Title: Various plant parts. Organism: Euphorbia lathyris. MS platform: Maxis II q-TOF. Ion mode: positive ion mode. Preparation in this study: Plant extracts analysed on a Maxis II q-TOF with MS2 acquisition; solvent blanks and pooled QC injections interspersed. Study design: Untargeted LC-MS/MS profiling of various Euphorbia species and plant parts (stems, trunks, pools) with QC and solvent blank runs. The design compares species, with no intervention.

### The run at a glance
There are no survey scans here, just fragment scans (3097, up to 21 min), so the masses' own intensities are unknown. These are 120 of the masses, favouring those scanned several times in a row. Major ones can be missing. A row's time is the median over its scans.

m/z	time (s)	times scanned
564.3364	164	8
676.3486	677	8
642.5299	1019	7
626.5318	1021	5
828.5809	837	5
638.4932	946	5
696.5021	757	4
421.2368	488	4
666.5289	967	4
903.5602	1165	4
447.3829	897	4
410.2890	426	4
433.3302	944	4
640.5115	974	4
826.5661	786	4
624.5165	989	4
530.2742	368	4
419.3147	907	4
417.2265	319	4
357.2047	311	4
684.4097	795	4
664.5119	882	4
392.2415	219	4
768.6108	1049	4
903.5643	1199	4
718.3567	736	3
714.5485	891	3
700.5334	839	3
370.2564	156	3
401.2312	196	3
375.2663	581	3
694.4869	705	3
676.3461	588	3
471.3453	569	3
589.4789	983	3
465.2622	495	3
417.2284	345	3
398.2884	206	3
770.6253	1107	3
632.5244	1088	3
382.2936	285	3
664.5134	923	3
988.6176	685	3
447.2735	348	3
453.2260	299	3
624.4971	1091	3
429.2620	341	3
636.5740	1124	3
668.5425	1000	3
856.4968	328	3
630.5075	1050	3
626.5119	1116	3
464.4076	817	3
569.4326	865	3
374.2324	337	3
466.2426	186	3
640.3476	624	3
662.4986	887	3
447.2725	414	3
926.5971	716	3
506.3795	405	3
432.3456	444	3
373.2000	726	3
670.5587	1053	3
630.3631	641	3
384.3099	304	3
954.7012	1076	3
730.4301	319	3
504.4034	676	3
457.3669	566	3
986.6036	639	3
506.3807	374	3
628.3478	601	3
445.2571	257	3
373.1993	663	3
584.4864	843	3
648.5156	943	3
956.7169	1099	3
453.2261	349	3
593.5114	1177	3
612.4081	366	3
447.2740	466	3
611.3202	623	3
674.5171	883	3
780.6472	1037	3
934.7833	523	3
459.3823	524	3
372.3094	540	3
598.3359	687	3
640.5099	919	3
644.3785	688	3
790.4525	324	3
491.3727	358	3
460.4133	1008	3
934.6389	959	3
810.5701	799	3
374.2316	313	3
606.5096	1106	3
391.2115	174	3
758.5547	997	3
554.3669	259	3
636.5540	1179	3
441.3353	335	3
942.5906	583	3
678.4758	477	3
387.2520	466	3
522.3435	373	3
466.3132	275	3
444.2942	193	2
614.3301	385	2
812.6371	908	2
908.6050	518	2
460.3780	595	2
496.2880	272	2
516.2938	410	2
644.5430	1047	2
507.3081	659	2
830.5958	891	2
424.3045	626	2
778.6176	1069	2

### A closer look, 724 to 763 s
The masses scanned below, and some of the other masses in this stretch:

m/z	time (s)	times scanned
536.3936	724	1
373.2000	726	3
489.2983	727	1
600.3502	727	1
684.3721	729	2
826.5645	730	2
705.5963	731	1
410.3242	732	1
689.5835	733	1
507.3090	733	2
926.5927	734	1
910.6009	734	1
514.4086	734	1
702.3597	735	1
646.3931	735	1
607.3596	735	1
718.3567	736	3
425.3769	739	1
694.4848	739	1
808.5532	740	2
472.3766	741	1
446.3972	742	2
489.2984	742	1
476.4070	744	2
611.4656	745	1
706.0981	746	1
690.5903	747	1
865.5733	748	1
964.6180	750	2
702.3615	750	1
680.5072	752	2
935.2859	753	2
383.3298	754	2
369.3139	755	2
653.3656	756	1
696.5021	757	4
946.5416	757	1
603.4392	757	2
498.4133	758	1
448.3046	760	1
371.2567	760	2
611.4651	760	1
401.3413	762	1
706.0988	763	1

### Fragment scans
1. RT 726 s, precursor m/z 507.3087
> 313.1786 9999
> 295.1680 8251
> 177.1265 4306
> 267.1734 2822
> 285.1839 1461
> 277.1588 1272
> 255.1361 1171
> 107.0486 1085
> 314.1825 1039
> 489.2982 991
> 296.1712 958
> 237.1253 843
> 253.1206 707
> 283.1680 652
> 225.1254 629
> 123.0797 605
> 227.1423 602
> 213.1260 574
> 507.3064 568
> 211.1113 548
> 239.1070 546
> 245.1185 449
The ion is C32H43O5+.
Peak formulas, by exact mass:
107.0486 C7H7O+
123.0797 C8H11O+
177.1265 C12H17O+
211.1113 C15H15O+
213.1260 C15H17O+
225.1254 C16H17O+
227.1423 C16H19O+
237.1253 C17H17O+
253.1206 C17H17O2+
255.1361 C17H19O2+
267.1734 C19H23O+
277.1588 C20H21O+
283.1680 C19H23O2+
285.1839 C19H25O2+
295.1680 C20H23O2+
313.1786 C20H25O3+
489.2982 C32H41O4+
507.3064 precursor

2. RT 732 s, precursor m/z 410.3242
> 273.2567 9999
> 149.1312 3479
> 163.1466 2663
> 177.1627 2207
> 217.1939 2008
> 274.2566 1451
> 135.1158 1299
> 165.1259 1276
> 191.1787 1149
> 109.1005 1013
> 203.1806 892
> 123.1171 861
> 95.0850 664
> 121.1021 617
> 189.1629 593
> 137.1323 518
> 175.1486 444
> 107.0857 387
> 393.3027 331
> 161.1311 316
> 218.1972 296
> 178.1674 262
Ion C24H44NO4+, likely [M+NH4]+ of C24H40O4; structure open.
Peak formulas, by exact mass:
95.0850 C7H11+
109.1005 C8H13+
123.1171 C9H15+
135.1158 C10H15+
137.1323 C10H17+
163.1466 C12H19+
165.1259 C11H17O+
177.1627 C13H21+
189.1629 C14H21+
191.1787 C14H23+
217.1939 C16H25+
273.2567 C20H33+

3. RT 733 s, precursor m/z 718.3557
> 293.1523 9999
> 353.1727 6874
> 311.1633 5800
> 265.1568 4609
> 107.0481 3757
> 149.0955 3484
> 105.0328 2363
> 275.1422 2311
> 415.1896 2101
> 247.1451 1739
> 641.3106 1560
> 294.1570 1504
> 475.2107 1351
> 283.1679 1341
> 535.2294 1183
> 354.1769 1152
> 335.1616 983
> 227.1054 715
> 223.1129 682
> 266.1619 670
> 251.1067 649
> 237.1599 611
Ion C41H52NO10+, likely [M+NH4]+ of C41H48O10; structure open.
Peak formulas, by exact mass:
105.0328 C7H5O+
107.0481 C7H7O+
149.0955 C10H13O+
227.1054 C15H15O2+
247.1451 C19H19+
251.1067 C17H15O2+
265.1568 C19H21O+
275.1422 C20H19O+
283.1679 C19H23O2+
293.1523 C20H21O2+
311.1633 C20H23O3+
335.1616 C22H23O3+
353.1727 C22H25O4+
415.1896 C27H27O4+
475.2107 C29H31O6+
535.2294 C31H35O8+
641.3106 C39H45O8+

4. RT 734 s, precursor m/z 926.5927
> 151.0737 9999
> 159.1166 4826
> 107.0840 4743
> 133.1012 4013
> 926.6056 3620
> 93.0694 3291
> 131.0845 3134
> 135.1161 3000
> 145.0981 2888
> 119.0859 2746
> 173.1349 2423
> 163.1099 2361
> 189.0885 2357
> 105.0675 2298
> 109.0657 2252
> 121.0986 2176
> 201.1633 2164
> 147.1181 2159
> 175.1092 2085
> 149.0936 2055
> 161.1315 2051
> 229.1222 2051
Low-mass fragments fit 159.1166 C12H15+, 135.1161 C10H15+, 131.0845 C10H11+, 119.0859 C9H11+, 93.0694 C7H9+.

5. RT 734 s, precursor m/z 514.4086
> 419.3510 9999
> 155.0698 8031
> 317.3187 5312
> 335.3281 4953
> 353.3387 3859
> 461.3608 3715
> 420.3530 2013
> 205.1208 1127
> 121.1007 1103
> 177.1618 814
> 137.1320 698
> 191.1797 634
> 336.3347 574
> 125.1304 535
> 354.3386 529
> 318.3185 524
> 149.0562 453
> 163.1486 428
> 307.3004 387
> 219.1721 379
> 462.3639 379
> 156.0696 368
Ion C29H56NO6+, likely [M+NH4]+ of C29H52O6; structure open.
Peak formulas, by exact mass:
137.1320 C10H17+
155.0698 C8H11O3+
177.1618 C13H21+
205.1208 C13H17O2+
317.3187 C23H41+
335.3281 C23H43O+
353.3387 C23H45O2+
419.3510 C27H47O3+
461.3608 C29H49O4+

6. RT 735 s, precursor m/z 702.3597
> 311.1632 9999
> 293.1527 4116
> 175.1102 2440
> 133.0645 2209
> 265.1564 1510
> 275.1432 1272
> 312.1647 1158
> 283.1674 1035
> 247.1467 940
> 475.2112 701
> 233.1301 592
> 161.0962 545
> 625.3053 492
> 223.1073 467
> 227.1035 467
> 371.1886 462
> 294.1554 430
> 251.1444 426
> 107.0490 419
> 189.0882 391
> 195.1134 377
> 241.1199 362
Best ion formula, uncertain: C41H52NO9+.
Peak formulas, by exact mass:
107.0490 C7H7O+
133.0645 C9H9O+
161.0962 C11H13O+
175.1102 C12H15O+
233.1301 C18H17+
247.1467 C19H19+
265.1564 C19H21O+
275.1432 C20H19O+
283.1674 C19H23O2+
293.1527 C20H21O2+
311.1632 C20H23O3+
475.2112 C29H31O6+

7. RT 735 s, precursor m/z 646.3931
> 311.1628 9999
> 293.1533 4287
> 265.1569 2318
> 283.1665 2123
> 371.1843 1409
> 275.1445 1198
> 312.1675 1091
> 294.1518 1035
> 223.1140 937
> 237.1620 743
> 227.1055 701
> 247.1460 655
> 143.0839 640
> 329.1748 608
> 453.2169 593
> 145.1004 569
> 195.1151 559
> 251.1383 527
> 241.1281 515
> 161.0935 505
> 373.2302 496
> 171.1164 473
Best ion formula, uncertain: C36H56NO9+.
Candidates for C36H52O9 [M+NH4]+, with the chance of each:
Sapinsignoid B, CCCCCCCCC(O)C=CC=CC(=O)OC12CC(C)C3(O)C(C=C(CO)CC4(O)C(=O)C(C)=CC43)C1C2(C)COC(C)=O, p=0.10
none of these, p=0.90
Peak formulas, by exact mass:
143.0839 C11H11+
145.1004 C11H13+
171.1164 C13H15+
195.1151 C15H15+
227.1055 C15H15O2+
237.1620 C18H21+
241.1281 C9H21O7+
247.1460 C19H19+
265.1569 C19H21O+
283.1665 C19H23O2+
293.1533 C20H21O2+
294.1518 C12H24NO7+
311.1628 C20H23O3+
371.1843 C22H27O5+

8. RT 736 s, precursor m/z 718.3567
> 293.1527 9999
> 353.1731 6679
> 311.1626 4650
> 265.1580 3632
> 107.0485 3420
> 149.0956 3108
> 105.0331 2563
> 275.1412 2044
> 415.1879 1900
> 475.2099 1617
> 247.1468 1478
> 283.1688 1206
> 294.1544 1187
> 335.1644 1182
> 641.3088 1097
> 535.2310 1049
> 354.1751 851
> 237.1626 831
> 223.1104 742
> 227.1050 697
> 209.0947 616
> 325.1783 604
Ion C41H52NO10+, likely [M+NH4]+ of C41H48O10; structure open.
Peak formulas, by exact mass:
105.0331 C7H5O+
107.0485 C7H7O+
149.0956 C10H13O+
209.0947 C15H13O+
223.1104 C16H15O+
227.1050 C15H15O2+
237.1626 C18H21+
247.1468 C19H19+
265.1580 C19H21O+
275.1412 C20H19O+
283.1688 C19H23O2+
293.1527 C20H21O2+
311.1626 C20H23O3+
325.1783 C21H25O3+
353.1731 C22H25O4+
415.1879 C27H27O4+
475.2099 C29H31O6+
535.2310 C31H35O8+
641.3088 C39H45O8+

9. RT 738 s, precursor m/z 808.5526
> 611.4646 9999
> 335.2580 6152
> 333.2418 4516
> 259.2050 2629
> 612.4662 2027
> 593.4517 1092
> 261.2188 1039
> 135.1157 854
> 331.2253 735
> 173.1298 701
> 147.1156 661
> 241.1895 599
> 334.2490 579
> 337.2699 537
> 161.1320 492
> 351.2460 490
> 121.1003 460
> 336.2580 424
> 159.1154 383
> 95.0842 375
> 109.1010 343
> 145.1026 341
Low-mass fragments fit 147.1156 C11H15+, 135.1157 C10H15+.

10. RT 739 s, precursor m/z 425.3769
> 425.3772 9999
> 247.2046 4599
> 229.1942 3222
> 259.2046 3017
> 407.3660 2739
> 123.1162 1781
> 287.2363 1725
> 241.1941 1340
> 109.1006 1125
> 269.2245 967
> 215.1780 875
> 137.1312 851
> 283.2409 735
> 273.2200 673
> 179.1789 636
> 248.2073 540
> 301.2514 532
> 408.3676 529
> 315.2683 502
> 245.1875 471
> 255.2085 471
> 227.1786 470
The ion is C30H49O+.
Peak formulas, by exact mass:
109.1006 C8H13+
123.1162 C9H15+
137.1312 C10H17+
179.1789 C13H23+
215.1780 C16H23+
227.1786 C17H23+
229.1942 C17H25+
241.1941 C18H25+
245.1875 C17H25O+
247.2046 C17H27O+
255.2085 C19H27+
259.2046 C18H27O+
269.2245 C20H29+
273.2200 C19H29O+
283.2409 C21H31+
287.2363 C20H31O+
301.2514 C21H33O+
315.2683 C22H35O+
407.3660 C30H47+
425.3772 precursor

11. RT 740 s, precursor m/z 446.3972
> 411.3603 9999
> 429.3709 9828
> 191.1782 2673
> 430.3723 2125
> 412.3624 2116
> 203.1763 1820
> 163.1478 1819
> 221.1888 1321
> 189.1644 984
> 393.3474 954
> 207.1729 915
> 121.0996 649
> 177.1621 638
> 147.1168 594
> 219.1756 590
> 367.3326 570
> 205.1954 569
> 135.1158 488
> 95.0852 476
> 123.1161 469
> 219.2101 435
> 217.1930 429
The ion is C29H52NO2+.
Peak formulas, by exact mass:
95.0852 C7H11+
123.1161 C9H15+
135.1158 C10H15+
147.1168 C11H15+
163.1478 C12H19+
177.1621 C13H21+
191.1782 C14H23+
207.1729 C14H23O+
217.1930 C16H25+
219.2101 C16H27+
221.1888 C15H25O+
367.3326 C27H43+
393.3474 C29H45+
411.3603 C29H47O+
429.3709 C29H49O2+

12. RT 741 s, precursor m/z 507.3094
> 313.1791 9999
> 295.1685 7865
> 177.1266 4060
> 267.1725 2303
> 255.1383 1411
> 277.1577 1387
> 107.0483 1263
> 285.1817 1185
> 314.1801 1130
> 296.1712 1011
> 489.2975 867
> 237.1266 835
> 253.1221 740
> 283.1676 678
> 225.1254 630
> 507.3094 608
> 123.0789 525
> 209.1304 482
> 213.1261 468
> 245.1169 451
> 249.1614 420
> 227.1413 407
The ion is C32H43O5+.
Peak formulas, by exact mass:
107.0483 C7H7O+
123.0789 C8H11O+
177.1266 C12H17O+
209.1304 C16H17+
213.1261 C15H17O+
225.1254 C16H17O+
227.1413 C16H19O+
237.1266 C17H17O+
245.1169 C15H17O3+
249.1614 C19H21+
253.1221 C17H17O2+
267.1725 C19H23O+
277.1577 C20H21O+
283.1676 C19H23O2+
285.1817 C19H25O2+
295.1685 C20H23O2+
313.1791 C20H25O3+
489.2975 C32H41O4+
507.3094 precursor

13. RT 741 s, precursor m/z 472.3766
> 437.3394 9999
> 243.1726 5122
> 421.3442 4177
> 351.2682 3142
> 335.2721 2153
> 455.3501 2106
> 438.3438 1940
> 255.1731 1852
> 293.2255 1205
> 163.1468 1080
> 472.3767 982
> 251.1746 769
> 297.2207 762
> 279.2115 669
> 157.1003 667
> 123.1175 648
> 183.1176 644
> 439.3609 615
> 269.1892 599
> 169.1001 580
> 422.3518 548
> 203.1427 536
Ion C30H50NO3+, likely [M+NH4]+ of C30H46O3; structure open.
Peak formulas, by exact mass:
157.1003 C12H13+
163.1468 C12H19+
169.1001 C13H13+
203.1427 C14H19O+
243.1726 C17H23O+
255.1731 C18H23O+
269.1892 C19H25O+
297.2207 C21H29O+
437.3394 C30H45O2+
455.3501 C30H47O3+
472.3767 precursor

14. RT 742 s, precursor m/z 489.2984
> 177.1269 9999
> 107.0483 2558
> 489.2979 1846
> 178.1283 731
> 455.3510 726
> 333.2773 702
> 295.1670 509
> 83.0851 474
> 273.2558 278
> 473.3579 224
Best ion formula, uncertain: C32H41O4+. This ion alone may not settle the call.
Peak formulas, by exact mass:
83.0851 C6H11+
107.0483 C7H7O+
177.1269 C12H17O+
295.1670 C20H23O2+
489.2979 precursor

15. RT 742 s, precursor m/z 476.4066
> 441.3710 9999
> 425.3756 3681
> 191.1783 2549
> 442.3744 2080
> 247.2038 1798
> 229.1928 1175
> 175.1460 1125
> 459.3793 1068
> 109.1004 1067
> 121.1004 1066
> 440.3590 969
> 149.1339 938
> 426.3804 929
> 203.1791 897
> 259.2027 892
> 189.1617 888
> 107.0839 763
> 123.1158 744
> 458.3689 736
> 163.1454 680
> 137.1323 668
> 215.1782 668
The ion is C30H54NO3+.
Peak formulas, by exact mass:
107.0839 C8H11+
109.1004 C8H13+
123.1158 C9H15+
137.1323 C10H17+
175.1460 C13H19+
189.1617 C14H21+
191.1783 C14H23+
203.1791 C15H23+
215.1782 C16H23+
229.1928 C17H25+
247.2038 C17H27O+
259.2027 C18H27O+
441.3710 C30H49O2+
459.3793 C30H51O3+

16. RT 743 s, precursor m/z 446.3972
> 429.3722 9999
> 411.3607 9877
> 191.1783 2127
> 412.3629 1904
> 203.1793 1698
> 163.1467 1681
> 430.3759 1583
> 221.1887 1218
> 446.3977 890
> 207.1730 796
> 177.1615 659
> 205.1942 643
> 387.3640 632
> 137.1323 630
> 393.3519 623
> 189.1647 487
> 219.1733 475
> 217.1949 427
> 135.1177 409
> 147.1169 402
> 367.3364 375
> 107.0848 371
The ion is C29H52NO2+.
Peak formulas, by exact mass:
137.1323 C10H17+
147.1169 C11H15+
163.1467 C12H19+
191.1783 C14H23+
203.1793 C15H23+
205.1942 C15H25+
207.1730 C14H23O+
217.1949 C16H25+
219.1733 C15H23O+
221.1887 C15H25O+
393.3519 C29H45+
411.3607 C29H47O+
429.3722 C29H49O2+
446.3977 precursor

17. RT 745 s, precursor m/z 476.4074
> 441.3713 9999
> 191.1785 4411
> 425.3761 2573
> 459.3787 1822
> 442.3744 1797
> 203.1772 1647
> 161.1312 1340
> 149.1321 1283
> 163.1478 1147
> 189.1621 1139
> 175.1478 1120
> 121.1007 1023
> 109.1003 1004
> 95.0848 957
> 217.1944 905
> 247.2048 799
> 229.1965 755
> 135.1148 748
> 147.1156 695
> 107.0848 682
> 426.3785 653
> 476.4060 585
The ion is C30H54NO3+.
Peak formulas, by exact mass:
95.0848 C7H11+
107.0848 C8H11+
109.1003 C8H13+
147.1156 C11H15+
163.1478 C12H19+
175.1478 C13H19+
189.1621 C14H21+
191.1785 C14H23+
203.1772 C15H23+
217.1944 C16H25+
247.2048 C17H27O+
441.3713 C30H49O2+
459.3787 C30H51O3+
476.4060 precursor

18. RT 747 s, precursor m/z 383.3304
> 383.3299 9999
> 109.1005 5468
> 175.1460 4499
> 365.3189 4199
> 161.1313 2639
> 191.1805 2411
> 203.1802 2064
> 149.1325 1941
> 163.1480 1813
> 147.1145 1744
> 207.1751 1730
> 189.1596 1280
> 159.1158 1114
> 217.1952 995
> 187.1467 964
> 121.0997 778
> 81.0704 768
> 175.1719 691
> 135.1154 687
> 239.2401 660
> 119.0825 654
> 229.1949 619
The ion is C27H43O+.
Peak formulas, by exact mass:
81.0704 C6H9+
109.1005 C8H13+
135.1154 C10H15+
159.1158 C12H15+
163.1480 C12H19+
175.1460 C13H19+
187.1467 C14H19+
217.1952 C16H25+
229.1949 C17H25+
365.3189 C27H41+
383.3299 precursor

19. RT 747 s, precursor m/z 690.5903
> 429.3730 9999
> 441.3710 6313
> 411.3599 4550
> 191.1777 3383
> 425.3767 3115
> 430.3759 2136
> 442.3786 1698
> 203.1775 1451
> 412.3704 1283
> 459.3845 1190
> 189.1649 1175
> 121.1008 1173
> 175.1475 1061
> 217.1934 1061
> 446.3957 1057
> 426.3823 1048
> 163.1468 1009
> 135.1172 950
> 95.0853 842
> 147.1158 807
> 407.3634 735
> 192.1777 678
Low-mass fragments fit 163.1468 C12H19+, 147.1158 C11H15+, 95.0853 C7H11+.

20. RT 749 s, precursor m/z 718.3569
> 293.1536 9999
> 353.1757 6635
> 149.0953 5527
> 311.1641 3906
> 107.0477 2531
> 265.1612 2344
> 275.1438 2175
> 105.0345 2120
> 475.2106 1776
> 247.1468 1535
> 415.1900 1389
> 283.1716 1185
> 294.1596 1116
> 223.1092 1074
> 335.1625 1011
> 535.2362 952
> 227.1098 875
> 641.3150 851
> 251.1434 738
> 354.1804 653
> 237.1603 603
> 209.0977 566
The ion is C41H52NO10+. Likely class: Prenol lipids.
Peak formulas, by exact mass:
107.0477 C7H7O+
149.0953 C10H13O+
223.1092 C16H15O+
227.1098 C8H19O7+
247.1468 C19H19+
283.1716 C12H27O7+
293.1536 C20H21O2+
311.1641 C20H23O3+
335.1625 C22H23O3+
353.1757 C25H23NO+•
415.1900 C27H27O4+
475.2106 C29H31O6+

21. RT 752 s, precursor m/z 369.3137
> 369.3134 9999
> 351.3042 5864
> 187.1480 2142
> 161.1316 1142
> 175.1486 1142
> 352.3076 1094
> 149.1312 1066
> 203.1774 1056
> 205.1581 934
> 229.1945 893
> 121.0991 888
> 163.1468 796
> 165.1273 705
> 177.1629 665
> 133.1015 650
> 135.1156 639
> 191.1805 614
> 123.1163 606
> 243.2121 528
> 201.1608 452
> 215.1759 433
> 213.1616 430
The ion is C26H41O+.
Peak formulas, by exact mass:
123.1163 C9H15+
135.1156 C10H15+
163.1468 C12H19+
165.1273 C11H17O+
177.1629 C13H21+
187.1480 C14H19+
203.1774 C15H23+
205.1581 C14H21O+
213.1616 C16H21+
229.1945 C17H25+
351.3042 C26H39+
369.3134 precursor

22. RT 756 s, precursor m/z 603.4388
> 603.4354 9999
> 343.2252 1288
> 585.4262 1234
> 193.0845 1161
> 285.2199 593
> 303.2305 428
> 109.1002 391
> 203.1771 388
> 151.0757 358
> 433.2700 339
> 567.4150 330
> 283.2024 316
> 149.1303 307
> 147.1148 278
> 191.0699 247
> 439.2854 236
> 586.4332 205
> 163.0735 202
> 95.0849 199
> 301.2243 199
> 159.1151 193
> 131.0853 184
Best ion formula, uncertain: C40H59O4+.
Peak formulas, by exact mass:
95.0849 C7H11+
109.1002 C8H13+
131.0853 C10H11+
159.1151 C12H15+
163.0735 C10H11O2+
191.0699 C11H11O3+
193.0845 C11H13O3+
203.1771 C15H23+
283.2024 C20H27O+
285.2199 C20H29O+
303.2305 C20H31O2+
343.2252 C22H31O3+
433.2700 C29H37O3+
567.4150 C40H55O2+
585.4262 C40H57O3+
586.4332 C40H58O3+•
603.4354 precursor

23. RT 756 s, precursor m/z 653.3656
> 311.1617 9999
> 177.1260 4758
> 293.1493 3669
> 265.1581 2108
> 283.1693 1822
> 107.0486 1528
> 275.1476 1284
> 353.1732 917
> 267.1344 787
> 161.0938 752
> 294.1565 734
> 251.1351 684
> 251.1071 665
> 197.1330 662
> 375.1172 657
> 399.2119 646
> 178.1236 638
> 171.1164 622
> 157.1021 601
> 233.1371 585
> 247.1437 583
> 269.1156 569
Best ion formula, uncertain: C38H53O9+.
Peak formulas, by exact mass:
107.0486 C7H7O+
171.1164 C13H15+
177.1260 C12H17O+
233.1371 C11H21O5+
265.1581 C19H21O+
269.1156 C17H17O3+
275.1476 C13H23O6+
283.1693 C19H23O2+
311.1617 C20H23O3+
353.1732 C22H25O4+
399.2119 C24H31O5+

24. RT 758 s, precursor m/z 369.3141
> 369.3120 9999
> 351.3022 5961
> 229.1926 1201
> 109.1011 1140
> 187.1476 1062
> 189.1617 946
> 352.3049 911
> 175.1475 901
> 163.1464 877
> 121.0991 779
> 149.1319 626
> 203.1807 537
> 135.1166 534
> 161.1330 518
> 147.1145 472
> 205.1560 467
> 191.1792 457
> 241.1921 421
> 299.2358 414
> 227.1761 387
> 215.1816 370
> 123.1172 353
The ion is C26H41O+.
Peak formulas, by exact mass:
109.1011 C8H13+
123.1172 C9H15+
135.1166 C10H15+
163.1464 C12H19+
175.1475 C13H19+
187.1476 C14H19+
189.1617 C14H21+
191.1792 C14H23+
229.1926 C17H25+
241.1921 C18H25+
299.2358 C21H31O+
351.3022 C26H39+
369.3120 precursor

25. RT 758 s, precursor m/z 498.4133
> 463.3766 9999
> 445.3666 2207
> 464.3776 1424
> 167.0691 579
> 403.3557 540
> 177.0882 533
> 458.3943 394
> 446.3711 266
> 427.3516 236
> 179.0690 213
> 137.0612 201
Ion C29H56NO5+, likely [M+NH4]+ of C29H52O5; structure open.
Peak formulas, by exact mass:
167.0691 C9H11O3+
403.3557 C27H47O2+
445.3666 C29H49O3+
463.3766 C29H51O4+

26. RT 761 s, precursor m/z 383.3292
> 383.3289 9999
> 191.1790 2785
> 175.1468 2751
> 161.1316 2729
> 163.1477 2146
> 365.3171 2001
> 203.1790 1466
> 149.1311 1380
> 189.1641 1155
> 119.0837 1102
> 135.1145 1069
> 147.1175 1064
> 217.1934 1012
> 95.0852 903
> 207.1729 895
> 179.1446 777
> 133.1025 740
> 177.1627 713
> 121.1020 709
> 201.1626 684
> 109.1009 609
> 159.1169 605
The ion is C27H43O+.
Peak formulas, by exact mass:
95.0852 C7H11+
109.1009 C8H13+
159.1169 C12H15+
163.1477 C12H19+
175.1468 C13H19+
177.1627 C13H21+
191.1790 C14H23+
201.1626 C15H21+
203.1790 C15H23+
207.1729 C14H23O+
217.1934 C16H25+
365.3171 C27H41+
383.3289 precursor

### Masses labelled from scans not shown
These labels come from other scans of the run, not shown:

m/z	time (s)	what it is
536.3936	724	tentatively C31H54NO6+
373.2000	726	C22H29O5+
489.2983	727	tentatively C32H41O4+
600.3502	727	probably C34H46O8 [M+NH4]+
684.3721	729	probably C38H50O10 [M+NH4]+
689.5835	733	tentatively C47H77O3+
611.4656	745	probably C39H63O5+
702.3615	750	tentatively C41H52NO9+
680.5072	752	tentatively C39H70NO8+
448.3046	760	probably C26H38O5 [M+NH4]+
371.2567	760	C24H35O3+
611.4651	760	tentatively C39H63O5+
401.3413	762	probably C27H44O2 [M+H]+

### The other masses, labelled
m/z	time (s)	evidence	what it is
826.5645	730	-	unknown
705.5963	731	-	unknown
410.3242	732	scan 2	probably C24H40O4 [M+NH4]+
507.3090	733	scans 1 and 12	C32H43O5+
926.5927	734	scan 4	unknown
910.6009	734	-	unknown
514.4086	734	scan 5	probably C29H52O6 [M+NH4]+
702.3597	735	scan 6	tentatively C41H52NO9+
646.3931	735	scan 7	tentatively C36H56NO9+
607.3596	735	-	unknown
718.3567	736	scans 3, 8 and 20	probably C41H48O10 [M+NH4]+
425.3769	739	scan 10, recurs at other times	C30H49O+ (perhaps background, or a peak's tail)
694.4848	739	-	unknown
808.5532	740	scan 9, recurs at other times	unknown (perhaps background, or a peak's tail)
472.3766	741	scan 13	probably C30H46O3 [M+NH4]+
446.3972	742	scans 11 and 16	C29H52NO2+
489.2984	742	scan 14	tentatively C32H41O4+
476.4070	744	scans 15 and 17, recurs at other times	C30H54NO3+ (perhaps background, or a peak's tail)
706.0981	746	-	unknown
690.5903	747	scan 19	unknown
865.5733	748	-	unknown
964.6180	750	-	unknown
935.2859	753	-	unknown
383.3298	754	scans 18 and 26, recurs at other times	C27H43O+ (perhaps background, or a peak's tail)
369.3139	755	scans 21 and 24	C26H41O+
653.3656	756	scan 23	tentatively C38H53O9+
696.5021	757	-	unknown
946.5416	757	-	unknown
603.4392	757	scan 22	tentatively C40H59O4+
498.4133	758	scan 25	probably C29H52O5 [M+NH4]+
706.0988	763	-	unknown